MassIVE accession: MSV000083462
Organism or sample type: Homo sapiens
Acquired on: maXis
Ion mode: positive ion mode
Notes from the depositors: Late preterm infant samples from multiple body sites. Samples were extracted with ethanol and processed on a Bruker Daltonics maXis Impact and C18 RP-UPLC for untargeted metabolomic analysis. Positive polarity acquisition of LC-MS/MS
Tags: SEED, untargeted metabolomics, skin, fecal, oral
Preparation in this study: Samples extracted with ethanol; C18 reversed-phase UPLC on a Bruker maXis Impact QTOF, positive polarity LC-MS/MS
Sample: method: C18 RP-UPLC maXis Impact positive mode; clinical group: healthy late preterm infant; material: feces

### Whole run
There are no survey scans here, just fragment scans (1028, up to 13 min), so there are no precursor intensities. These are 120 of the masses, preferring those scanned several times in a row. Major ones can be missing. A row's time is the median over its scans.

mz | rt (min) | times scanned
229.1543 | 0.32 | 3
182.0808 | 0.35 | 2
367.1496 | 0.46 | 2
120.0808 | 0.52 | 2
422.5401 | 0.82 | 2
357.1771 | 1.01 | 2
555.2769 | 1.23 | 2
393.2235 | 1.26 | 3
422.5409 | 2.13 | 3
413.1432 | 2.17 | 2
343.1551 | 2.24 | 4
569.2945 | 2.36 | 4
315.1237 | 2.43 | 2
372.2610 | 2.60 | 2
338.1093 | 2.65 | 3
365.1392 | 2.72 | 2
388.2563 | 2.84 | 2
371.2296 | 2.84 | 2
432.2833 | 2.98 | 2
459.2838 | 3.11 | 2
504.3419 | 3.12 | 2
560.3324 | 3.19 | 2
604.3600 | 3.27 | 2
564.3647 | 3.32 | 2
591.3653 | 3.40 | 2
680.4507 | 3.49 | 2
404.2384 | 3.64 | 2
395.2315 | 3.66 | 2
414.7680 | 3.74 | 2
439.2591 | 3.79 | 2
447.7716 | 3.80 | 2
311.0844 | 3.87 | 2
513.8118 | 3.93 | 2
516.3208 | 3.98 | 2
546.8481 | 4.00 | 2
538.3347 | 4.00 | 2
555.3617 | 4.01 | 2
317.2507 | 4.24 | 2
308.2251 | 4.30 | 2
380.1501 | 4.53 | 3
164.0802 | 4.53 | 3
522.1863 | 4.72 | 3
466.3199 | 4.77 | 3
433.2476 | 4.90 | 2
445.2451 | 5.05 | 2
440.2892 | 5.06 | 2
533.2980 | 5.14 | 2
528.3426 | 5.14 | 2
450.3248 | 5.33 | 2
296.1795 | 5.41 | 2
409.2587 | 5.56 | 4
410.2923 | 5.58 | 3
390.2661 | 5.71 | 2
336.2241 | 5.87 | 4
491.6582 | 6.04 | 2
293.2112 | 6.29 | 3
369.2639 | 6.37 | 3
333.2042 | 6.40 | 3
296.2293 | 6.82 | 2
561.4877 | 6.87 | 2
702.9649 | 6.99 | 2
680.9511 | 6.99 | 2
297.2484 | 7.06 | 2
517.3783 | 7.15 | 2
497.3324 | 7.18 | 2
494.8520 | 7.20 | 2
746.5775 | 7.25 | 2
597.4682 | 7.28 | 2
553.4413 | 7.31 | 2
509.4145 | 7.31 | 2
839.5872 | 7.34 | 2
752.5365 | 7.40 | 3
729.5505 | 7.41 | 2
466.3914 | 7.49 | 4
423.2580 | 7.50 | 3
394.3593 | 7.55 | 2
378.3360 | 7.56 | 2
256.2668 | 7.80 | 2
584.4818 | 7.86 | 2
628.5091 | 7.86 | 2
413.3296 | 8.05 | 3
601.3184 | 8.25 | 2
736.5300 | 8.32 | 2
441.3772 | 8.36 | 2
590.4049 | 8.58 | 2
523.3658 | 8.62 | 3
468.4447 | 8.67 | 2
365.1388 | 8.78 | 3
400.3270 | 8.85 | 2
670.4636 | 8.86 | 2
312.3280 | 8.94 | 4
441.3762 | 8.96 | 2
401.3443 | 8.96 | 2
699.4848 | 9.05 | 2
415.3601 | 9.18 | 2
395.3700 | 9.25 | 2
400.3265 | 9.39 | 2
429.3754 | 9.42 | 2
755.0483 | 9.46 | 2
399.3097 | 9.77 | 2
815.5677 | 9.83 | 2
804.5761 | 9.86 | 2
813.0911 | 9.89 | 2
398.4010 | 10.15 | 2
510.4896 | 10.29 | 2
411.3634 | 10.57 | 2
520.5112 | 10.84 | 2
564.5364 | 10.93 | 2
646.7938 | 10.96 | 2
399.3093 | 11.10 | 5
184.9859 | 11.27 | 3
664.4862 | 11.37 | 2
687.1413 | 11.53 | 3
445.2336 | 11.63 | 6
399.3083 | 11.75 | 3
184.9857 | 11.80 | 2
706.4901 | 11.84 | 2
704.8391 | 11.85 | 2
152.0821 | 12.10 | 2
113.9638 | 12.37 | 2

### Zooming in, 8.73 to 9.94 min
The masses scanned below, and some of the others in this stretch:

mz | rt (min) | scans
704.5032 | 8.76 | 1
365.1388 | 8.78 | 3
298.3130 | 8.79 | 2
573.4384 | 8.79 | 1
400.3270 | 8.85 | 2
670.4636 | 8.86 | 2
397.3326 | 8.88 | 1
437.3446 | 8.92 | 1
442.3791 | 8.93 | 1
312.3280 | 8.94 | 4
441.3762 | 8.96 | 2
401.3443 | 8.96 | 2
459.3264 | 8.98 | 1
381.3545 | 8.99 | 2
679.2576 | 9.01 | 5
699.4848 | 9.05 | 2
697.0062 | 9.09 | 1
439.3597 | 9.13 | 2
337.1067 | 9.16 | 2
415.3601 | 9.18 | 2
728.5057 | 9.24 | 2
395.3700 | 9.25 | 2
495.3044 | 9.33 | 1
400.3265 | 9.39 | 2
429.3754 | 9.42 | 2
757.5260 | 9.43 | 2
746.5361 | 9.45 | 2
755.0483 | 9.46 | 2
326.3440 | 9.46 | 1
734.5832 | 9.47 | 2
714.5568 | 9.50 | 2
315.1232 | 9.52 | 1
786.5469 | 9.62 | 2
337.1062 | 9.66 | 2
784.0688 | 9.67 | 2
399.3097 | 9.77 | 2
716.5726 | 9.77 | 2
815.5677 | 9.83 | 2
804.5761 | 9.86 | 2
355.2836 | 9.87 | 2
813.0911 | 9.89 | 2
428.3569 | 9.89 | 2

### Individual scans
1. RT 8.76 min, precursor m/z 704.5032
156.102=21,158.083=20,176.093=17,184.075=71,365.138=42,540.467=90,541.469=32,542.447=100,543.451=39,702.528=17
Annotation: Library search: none. Formula candidates: C41H71NO6P+, score 0.13. Mass differences fit C6H10O5 to 542.447.

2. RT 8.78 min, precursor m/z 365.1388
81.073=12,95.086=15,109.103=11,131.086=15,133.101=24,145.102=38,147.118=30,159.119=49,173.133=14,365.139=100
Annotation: Best ion formula, uncertain: C22H21O5+.
Fragment ions:
- 365.139 C22H21O5+ precursor
- 159.119 C12H15+
- 147.118 C11H15+
- 145.102 C11H13+
- 133.101 C10H13+
- 131.086 C10H11+
- 109.103 C8H13+
- 95.086 C7H11+

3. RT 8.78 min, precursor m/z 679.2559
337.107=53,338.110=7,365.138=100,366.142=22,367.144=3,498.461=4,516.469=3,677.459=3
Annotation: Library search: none. Formula candidates: C40H39O10+, score 0.23.

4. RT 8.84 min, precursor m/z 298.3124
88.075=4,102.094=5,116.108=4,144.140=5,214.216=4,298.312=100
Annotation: The ion is C19H40NO+.
Fragment ions:
- 298.312 C19H40NO+ precursor
- 214.216 C13H28NO+ (loss of C6H12)
- 144.140 C8H18NO+
- 116.108 C6H14NO+
- 88.075 C4H10NO+

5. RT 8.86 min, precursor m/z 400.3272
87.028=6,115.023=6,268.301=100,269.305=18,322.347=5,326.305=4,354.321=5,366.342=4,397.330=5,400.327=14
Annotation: Likely formula C23H45NO2S ([M+H]+, ion C23H46NO2S+).
Fragment ions:
- 400.327 C23H46NO2S+ precursor
- 354.321 C22H44NS+ (loss of CH2O2)
- 322.347 C22H44N+ (loss of CH2O2S)
- 268.301 C18H38N+
- 115.023 C5H7OS+
- 87.028 C4H7S+

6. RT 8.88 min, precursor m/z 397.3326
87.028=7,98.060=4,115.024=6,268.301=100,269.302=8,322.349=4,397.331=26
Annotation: Best ion formula, uncertain: C24H45O4+. This scan alone may not settle the call. Some main peaks are unassigned, so the spectrum may be mixed.

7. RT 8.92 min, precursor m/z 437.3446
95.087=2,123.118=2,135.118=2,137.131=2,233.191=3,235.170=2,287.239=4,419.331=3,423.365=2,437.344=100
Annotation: The ion is C30H45O2+. Class: Prenol lipids. This scan alone may not settle the call.
Fragment ions:
- 437.344 C30H45O2+ precursor
- 419.331 C30H43O+ (loss of H2O)
- 287.239 C20H31O+
- 235.170 C15H23O2+
- 233.191 C16H25O+
- 137.131 C10H17+
- 135.118 C10H15+
- 123.118 C9H15+
- 95.087 C7H11+
Chance of each structure for C30H44O2 [M+H]+:
- 0.05 CC1CCC2(C)CCC3(C)C(=CC(=O)C4C5(C)C=CC(=O)C(C)(C)C5CCC43C)C2C1C (in silico)
- 0.05 CC1(C)CCC2(C)CCC3(C)C(=CC(=O)C4C5(C)C=CC(=O)C(C)(C)C5CCC43C)C2C1 (in silico)
- 0.90 not listed

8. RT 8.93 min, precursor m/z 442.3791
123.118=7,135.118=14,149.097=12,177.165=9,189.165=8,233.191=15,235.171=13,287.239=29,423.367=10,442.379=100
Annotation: Best ion formula, uncertain: C30H49O2+. The selected precursor is its M+1 isotope peak.

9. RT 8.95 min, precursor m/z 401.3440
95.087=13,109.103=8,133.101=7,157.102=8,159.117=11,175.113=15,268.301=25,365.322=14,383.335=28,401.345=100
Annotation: [M+H]+ of C27H44O2; probably 7-Oxocholesterol, CC(C)CCCC(C)C1CCC2C3C(=O)C=C4CC(O)CCC4(C)C3CCC12C or a near isomer. Class: Steroids and steroid derivatives.
Fragment ions:
- 401.345 C27H45O2+ precursor
- 383.335 C27H43O+ (loss of H2O)
- 365.322 C27H41+ (loss of 2 H2O)
- 175.113 C12H15O+
- 159.117 C12H15+
- 157.102 C12H13+
- 133.101 C10H13+
- 109.103 C8H13+
- 95.087 C7H11+
Chance of each structure for C27H44O2 [M+H]+:
- 0.44 7-Oxocholesterol, CC(C)CCCC(C)C1CCC2C3C(=O)C=C4CC(O)CCC4(C)C3CCC12C
- 0.09 CC(C)CCCC(C)C1CCC2C3CC(=O)C4C(=O)CCCC4(C)C3CCC12C
- 0.06 CC(C)CCCC(C)C1CCC2C3C(=O)C=C4CCCC(O)C4(C)C3CCC12C
- 0.03 CC(C)CCCC(C)C1CCC2C3CC(=O)C4=CC(O)CCC4(C)C3CCC12C (in silico)
- 0.38 not listed

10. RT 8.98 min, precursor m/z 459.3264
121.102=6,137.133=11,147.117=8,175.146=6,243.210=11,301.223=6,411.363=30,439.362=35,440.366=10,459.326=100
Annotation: The ion is C30H44NaO2+. Another ion of the same compound would help confirm this.

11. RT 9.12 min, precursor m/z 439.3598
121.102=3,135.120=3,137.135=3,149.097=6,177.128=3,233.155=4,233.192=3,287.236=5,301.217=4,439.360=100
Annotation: Likely formula C30H46O2 ([M+H]+, ion C30H47O2+). Class: Prenol lipids. This scan alone may not settle the call.
Fragment ions:
- 439.360 C30H47O2+ precursor
- 301.217 C20H29O2+
- 287.236 C20H31O+
- 233.192 C16H25O+
- 233.155 C15H21O2+
- 177.128 C12H17O+
- 149.097 C10H13O+
- 137.135 C10H17+
- 121.102 C9H13+
Chance of each structure for C30H46O2 [M+H]+:
- 0.06 CC1(CO)CCC2(C)CCC3(C)C(=CC(=O)C4C5(C)CC=CC(C)(C)C5CCC43C)C2C1
- 0.05 CC1CCC2(C)CCC3(C)C(=CC(=O)C4C5(C)CCC(=O)C(C)(C)C5CCC43C)C2C1C
- 0.05 Olean-12-ene-3,11-dione, CC1(C)CCC2(C)CCC3(C)C(=CC(=O)C4C5(C)CCC(=O)C(C)(C)C5CCC43C)C2C1
- 0.84 not listed

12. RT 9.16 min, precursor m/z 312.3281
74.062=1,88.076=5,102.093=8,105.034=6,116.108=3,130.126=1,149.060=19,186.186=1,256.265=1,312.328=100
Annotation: Likely formula C20H41NO ([M+H]+, ion C20H42NO+).

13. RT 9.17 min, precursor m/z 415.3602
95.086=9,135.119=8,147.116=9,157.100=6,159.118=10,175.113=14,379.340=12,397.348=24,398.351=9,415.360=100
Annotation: Likely formula C28H46O2 ([M+H]+, ion C28H47O2+). This scan alone may not settle the call.
Fragment ions:
- 415.360 C28H47O2+ precursor
- 397.348 C28H45O+ (loss of H2O)
- 379.340 C28H43+ (loss of 2 H2O)
- 175.113 C12H15O+
- 159.118 C12H15+
- 157.100 C12H13+
- 147.116 C11H15+
- 135.119 C10H15+
- 95.086 C7H11+
Chance of each structure for C28H46O2 [M+H]+:
- 0.21 CC(C)C(C)CCC(C)C1CCC2C3C(C=O)=C4CC(O)CCC4(C)C3CCC12C
- 0.20 C=C1C(=CC=C2CCCC3(C)C2CCC3C(C)CCC(C)C(C)C)CC(O)CC1O
- 0.05 CCC(CCCC1CCC2C3C(=O)C=C4CC(O)CCC4(C)C3CCC12C)C(C)C
- 0.04 CC(CCCC(C)(C)C)C1CCC2C3C(=O)C=C4CC(O)CCC4(C)C3CCC12C
- 0.03 7-Ketocampesterol, CC(C)C(C)CCC(C)C1CCC2C3C(=O)C=C4CC(O)CCC4(C)C3CCC12C
- 0.47 not listed

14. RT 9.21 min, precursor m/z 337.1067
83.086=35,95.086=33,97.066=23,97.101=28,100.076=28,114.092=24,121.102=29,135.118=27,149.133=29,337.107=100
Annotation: Best ion formula, uncertain: C18H18NaO5+. This scan alone may not settle the call.

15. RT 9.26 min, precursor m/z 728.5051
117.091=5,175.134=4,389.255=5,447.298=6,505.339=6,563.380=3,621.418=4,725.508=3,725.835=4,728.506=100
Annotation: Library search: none. Formula: undetermined.

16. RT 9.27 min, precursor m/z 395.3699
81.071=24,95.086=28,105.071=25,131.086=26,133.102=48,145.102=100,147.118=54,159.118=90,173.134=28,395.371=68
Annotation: Best ion formula, uncertain: C29H47+. Class: Steroids and steroid derivatives.
Fragment ions:
- 395.371 C29H47+ precursor
- 173.134 C13H17+
- 159.118 C12H15+
- 147.118 C11H15+
- 145.102 C11H13+
- 133.102 C10H13+
- 131.086 C10H11+
- 105.071 C8H9+
- 95.086 C7H11+
- 81.071 C6H9+
Chance of each structure:
- 0.19 Ikshusterol, CCC(CCC(C)C1CCC2C3C(O)C=C4CC(O)CCC4(C)C3CCC12C)C(C)C as [M+H-2H2O]+
- 0.04 Stigmast-4-ene-3,6-diol, CCC(CCC(C)C1CCC2C3CC(O)C4=CC(O)CCC4(C)C3CCC12C)C(C)C as [M+H-2H2O]+
- 0.04 CCC(CCC(C)C1CCC2C3C=CC4=CC=CCC4(C)C3CCC12C)C(C)C as [M+H]+
- 0.73 not listed

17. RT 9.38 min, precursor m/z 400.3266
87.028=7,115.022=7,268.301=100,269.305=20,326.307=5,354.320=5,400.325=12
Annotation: Likely formula C23H45NO2S ([M+H]+, ion C23H46NO2S+).
Fragment ions:
- 400.325 C23H46NO2S+ precursor
- 354.320 C22H44NS+ (loss of CH2O2)
- 326.307 C20H40NO2+ (loss of C3H6S)
- 268.301 C18H38N+
- 115.022 C5H7OS+
- 87.028 C4H7S+

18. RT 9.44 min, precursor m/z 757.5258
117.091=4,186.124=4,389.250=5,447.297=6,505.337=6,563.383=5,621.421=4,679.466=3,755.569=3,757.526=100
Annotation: Best ion formula, uncertain: C42H75N2NaO6P+. Another ion of the same compound would help confirm this.
Fragment ions:
- 757.526 C42H75N2NaO6P+ precursor
- 186.124 C11H17NNa+
- 117.091 C6H13O2+

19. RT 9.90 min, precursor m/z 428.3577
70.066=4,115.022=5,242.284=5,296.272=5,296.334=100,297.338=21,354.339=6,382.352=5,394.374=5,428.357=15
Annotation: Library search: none. Formula candidates: C28H46NO2+, score 0.39; C25H50NO2S+, score 0.24.

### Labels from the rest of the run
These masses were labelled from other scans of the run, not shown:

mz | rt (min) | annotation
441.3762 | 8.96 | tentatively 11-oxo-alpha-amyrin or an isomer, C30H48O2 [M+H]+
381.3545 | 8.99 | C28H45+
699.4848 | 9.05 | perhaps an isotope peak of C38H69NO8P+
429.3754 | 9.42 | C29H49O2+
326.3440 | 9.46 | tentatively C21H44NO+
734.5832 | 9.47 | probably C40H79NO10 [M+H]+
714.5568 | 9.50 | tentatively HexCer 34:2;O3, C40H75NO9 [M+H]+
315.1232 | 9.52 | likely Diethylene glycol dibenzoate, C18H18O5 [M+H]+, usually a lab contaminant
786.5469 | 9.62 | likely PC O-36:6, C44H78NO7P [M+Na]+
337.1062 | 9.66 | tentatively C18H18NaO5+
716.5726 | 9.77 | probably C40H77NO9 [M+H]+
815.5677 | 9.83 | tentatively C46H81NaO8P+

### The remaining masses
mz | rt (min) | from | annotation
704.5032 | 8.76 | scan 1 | unlabelled
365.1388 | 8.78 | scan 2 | tentatively C22H21O5+
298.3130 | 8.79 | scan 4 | C19H40NO+
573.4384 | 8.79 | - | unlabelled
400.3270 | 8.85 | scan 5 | probably C23H45NO2S [M+H]+
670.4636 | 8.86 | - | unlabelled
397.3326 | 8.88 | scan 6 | tentatively C24H45O4+ (the spectrum may be mixed)
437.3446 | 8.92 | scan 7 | probably C30H45O2+
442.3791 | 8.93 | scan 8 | perhaps an isotope peak of C30H49O2+
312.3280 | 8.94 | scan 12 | probably C20H41NO [M+H]+
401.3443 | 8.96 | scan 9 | likely 7-Oxocholesterol or an isomer, C27H44O2 [M+H]+
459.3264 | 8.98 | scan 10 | probably C30H44NaO2+
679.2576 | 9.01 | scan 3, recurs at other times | unlabelled (perhaps background, or a peak's tail)
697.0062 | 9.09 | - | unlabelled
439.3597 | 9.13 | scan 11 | probably C30H46O2 [M+H]+
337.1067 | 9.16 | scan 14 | tentatively C18H18NaO5+
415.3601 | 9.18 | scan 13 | probably C28H46O2 [M+H]+
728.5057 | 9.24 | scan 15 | unlabelled
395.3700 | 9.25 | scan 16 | tentatively C29H47+
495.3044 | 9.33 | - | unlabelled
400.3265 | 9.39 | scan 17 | probably C23H45NO2S [M+H]+
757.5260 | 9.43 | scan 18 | tentatively C42H75N2NaO6P+
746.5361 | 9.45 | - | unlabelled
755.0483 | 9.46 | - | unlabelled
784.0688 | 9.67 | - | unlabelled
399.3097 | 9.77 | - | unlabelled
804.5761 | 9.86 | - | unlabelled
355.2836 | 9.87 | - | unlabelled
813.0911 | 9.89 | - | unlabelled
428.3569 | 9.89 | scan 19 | unlabelled